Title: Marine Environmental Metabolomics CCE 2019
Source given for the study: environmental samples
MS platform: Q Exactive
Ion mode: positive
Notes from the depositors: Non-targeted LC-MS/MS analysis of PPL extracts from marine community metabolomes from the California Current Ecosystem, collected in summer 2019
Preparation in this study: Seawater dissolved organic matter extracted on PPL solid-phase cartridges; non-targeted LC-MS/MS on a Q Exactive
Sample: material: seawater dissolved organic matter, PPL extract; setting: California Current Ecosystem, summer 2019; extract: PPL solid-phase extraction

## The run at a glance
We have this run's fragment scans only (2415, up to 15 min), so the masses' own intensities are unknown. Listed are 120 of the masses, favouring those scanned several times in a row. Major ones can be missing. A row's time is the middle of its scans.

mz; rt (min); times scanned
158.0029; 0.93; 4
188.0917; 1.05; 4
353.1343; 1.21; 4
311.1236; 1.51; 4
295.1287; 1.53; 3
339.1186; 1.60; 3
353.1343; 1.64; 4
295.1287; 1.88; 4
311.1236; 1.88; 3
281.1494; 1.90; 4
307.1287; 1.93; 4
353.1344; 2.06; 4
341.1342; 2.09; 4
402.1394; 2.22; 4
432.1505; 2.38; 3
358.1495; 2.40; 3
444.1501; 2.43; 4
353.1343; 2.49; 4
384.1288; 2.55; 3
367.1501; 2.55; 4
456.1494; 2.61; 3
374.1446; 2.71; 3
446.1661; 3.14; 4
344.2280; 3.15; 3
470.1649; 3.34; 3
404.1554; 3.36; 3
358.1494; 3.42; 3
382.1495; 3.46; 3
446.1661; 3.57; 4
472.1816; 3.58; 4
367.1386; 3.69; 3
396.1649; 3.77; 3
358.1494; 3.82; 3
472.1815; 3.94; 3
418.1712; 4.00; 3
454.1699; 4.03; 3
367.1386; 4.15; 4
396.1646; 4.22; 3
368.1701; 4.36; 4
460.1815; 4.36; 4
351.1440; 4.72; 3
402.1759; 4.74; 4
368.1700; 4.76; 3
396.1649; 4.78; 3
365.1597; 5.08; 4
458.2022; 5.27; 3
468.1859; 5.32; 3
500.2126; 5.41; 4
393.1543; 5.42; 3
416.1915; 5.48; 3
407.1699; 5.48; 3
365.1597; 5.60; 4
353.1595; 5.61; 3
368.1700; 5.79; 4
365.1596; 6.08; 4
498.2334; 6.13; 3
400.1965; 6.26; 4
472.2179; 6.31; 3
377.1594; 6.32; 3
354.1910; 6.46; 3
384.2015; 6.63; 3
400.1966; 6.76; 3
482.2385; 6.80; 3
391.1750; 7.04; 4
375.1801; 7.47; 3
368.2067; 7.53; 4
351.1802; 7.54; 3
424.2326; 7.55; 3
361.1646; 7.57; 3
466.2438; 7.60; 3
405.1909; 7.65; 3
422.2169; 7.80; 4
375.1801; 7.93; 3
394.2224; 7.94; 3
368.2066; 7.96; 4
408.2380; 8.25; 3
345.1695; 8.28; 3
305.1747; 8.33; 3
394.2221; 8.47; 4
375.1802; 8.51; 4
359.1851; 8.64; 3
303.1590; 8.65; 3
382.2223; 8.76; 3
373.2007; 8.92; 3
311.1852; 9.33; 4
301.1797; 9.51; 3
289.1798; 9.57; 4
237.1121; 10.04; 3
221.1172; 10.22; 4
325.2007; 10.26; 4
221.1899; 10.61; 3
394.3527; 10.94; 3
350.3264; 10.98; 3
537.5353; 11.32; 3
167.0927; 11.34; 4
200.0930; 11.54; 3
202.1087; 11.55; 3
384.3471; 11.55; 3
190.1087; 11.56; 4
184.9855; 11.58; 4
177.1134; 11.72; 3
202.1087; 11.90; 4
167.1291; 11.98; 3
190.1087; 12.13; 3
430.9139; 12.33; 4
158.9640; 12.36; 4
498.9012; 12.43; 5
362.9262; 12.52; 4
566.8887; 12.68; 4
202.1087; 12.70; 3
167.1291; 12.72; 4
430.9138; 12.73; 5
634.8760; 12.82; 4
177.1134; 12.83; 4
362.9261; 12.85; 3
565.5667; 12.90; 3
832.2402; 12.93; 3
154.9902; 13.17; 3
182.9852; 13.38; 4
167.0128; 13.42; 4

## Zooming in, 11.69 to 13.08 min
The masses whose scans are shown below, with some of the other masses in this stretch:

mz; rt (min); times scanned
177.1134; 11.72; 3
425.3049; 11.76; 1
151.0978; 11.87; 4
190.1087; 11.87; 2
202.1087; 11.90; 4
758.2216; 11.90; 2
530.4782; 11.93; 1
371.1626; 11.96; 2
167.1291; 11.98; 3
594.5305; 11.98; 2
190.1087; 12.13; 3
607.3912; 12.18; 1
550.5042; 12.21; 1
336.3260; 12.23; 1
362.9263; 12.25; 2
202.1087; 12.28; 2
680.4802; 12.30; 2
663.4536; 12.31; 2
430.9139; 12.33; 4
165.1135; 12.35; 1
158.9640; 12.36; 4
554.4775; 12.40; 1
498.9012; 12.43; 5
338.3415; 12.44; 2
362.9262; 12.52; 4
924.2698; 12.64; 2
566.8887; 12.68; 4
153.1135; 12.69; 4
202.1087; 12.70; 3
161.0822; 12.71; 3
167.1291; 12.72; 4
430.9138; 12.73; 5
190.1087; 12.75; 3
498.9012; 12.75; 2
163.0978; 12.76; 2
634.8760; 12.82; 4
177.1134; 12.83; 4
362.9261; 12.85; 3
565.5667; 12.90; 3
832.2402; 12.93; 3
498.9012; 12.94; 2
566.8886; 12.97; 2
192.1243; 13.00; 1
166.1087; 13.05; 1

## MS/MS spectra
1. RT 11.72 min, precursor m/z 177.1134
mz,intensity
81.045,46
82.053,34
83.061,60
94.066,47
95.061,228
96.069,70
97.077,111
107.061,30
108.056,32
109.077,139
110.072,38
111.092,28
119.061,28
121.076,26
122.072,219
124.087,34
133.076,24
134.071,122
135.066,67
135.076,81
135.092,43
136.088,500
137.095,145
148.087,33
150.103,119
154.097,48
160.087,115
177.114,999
Composition C9H13N4+; not identified further. Estimated probability 1.00.

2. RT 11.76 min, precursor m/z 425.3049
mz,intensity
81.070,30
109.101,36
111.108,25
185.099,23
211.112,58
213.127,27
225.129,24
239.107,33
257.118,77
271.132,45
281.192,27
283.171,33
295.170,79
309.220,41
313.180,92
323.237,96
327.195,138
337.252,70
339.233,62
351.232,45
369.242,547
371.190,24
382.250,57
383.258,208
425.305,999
Composition C28H41O3+; not identified further. Estimated probability 0.98.

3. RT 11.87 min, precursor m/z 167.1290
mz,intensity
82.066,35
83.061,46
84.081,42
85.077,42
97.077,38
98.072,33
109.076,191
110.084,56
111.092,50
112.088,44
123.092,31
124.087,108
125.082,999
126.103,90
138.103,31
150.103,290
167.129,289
Likely formula C8H14N4 ([M+H]+, ion C8H15N4+). Estimated probability 0.89.

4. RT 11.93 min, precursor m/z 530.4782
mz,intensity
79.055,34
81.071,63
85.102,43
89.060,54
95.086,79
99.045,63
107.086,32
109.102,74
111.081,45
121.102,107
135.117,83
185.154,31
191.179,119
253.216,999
Likely formula C31H60O5 ([M+NH4]+, ion C31H64NO5+). Estimated probability 0.82.

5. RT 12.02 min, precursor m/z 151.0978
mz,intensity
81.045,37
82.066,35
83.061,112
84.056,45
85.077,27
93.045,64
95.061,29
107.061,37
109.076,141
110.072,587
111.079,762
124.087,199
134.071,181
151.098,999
Composition C7H11N4+; not identified further. Estimated probability 0.99.

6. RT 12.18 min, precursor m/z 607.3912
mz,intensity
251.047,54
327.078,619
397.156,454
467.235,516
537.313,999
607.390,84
Likely formula C38H55O4P ([M+H]+, ion C38H56O4P+). Estimated probability 0.96. Likely class: Organic phosphoric acids and derivatives.
Chance of each structure for C38H55O4P [M+H]+: CCC(C)(C)c1ccc(OP(=O)(Oc2ccccc2)Oc2ccc(C(C)(C)CC)cc2C(C)(C)CC)c(C(C)(C)CC)c1 (in silico): 11% | CCC(C)(C)c1ccc(OP(=O)(Oc2ccc(C(C)(C)CC)cc2)Oc2ccc(C(C)(C)CC)cc2C(C)(C)CC)cc1 (in silico): 5% | other: 84%

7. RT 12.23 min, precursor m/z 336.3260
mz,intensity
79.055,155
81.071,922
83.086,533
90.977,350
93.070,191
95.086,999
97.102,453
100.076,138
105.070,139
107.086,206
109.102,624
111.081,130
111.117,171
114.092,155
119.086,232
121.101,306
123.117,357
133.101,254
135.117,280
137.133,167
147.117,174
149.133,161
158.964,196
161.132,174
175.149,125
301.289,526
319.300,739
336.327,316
Likely formula C22H41NO ([M+H]+, ion C22H42NO+). Estimated probability 0.95.

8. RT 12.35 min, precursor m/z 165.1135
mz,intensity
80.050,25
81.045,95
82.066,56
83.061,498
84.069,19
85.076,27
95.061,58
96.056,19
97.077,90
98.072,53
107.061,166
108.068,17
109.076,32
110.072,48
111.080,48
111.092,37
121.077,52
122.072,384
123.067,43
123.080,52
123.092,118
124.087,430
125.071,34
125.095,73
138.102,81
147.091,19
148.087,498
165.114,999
Composition C8H13N4+; not identified further. Estimated probability 1.00.

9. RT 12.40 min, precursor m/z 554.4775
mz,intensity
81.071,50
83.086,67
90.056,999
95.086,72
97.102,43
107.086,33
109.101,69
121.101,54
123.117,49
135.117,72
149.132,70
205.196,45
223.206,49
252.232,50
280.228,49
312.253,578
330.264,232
Composition C33H64NO5+; not identified further. Estimated probability 1.00. Likely class: Carboxylic acids and derivatives.

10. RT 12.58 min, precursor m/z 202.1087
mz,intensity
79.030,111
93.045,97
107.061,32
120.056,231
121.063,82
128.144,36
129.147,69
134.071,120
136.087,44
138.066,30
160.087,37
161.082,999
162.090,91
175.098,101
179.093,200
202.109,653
Composition C10H12N5+; not identified further. Estimated probability 0.99.

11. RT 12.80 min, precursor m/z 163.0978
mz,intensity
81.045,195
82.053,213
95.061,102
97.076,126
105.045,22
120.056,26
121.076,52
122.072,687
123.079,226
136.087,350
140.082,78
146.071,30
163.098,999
Composition C8H11N4+; not identified further. Estimated probability 1.00.

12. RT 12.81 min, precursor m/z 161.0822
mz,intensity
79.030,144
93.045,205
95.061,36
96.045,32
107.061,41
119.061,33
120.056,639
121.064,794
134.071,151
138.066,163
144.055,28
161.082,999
Composition C8H9N4+; not identified further. Estimated probability 1.00.

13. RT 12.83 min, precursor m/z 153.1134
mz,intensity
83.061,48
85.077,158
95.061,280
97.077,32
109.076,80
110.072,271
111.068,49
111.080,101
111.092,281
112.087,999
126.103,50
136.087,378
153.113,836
Composition C7H13N4+; not identified further. Estimated probability 1.00.

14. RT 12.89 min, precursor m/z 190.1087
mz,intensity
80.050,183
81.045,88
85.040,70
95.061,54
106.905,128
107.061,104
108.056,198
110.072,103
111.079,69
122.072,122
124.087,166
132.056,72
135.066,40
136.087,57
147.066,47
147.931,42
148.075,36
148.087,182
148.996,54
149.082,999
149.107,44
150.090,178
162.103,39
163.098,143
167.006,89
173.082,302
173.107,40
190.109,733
Composition C9H12N5+; not identified further. Estimated probability 0.99.

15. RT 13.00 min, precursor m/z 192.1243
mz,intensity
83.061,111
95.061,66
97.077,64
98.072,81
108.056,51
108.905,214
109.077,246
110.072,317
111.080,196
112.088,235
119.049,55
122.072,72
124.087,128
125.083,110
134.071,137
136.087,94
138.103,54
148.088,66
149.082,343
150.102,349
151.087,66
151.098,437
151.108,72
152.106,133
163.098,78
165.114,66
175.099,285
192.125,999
Composition C9H14N5+; not identified further. Estimated probability 0.98.

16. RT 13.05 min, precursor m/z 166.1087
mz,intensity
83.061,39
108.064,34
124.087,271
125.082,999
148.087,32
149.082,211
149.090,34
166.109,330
Composition C7H12N5+; not identified further. Estimated probability 1.00.

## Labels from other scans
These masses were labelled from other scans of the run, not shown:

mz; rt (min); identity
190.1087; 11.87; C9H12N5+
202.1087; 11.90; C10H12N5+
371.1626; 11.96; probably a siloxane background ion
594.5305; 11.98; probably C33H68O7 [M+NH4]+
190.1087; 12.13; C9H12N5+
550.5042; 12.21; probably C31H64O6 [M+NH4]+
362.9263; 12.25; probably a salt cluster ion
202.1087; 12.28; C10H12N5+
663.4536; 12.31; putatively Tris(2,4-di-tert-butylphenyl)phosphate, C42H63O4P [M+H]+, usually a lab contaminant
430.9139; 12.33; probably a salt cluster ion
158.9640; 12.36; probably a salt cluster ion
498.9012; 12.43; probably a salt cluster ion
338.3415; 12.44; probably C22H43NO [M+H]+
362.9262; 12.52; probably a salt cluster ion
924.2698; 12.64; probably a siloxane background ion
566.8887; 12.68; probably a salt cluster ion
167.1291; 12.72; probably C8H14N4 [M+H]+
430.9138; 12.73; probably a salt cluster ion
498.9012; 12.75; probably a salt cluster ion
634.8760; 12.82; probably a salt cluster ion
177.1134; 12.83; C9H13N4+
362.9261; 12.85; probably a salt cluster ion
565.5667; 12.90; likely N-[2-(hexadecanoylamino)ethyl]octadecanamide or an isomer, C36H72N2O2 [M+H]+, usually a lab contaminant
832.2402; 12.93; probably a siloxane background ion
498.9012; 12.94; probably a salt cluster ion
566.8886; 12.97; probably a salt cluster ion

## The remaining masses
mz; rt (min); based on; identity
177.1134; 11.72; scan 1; C9H13N4+
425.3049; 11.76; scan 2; C28H41O3+
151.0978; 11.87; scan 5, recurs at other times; C7H11N4+ (perhaps background, or a peak's tail)
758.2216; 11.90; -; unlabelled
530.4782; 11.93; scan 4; probably C31H60O5 [M+NH4]+
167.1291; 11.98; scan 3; probably C8H14N4 [M+H]+
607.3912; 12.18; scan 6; probably C38H55O4P [M+H]+
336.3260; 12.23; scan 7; probably C22H41NO [M+H]+
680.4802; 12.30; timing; probably [M+NH4]+ of the molecule that gives 663.4536 (putatively Tris(2,4-di-tert-butylphenyl)phosphate), usually a lab contaminant
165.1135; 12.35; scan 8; C8H13N4+
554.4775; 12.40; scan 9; C33H64NO5+
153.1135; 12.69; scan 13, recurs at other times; C7H13N4+ (perhaps background, or a peak's tail)
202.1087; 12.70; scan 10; C10H12N5+
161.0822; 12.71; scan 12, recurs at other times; C8H9N4+ (perhaps background, or a peak's tail)
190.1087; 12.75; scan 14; C9H12N5+
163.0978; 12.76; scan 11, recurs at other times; C8H11N4+ (perhaps background, or a peak's tail)
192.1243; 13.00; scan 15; C9H14N5+
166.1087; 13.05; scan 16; C7H12N5+

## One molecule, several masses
- At 12.31 min, 2 masses probably come from one molecule, putatively Tris(2,4-di-tert-butylphenyl)phosphate (C42H63O4P), usually a lab contaminant: 663.4536 [M+H]+ and 680.4802 [M+NH4]+.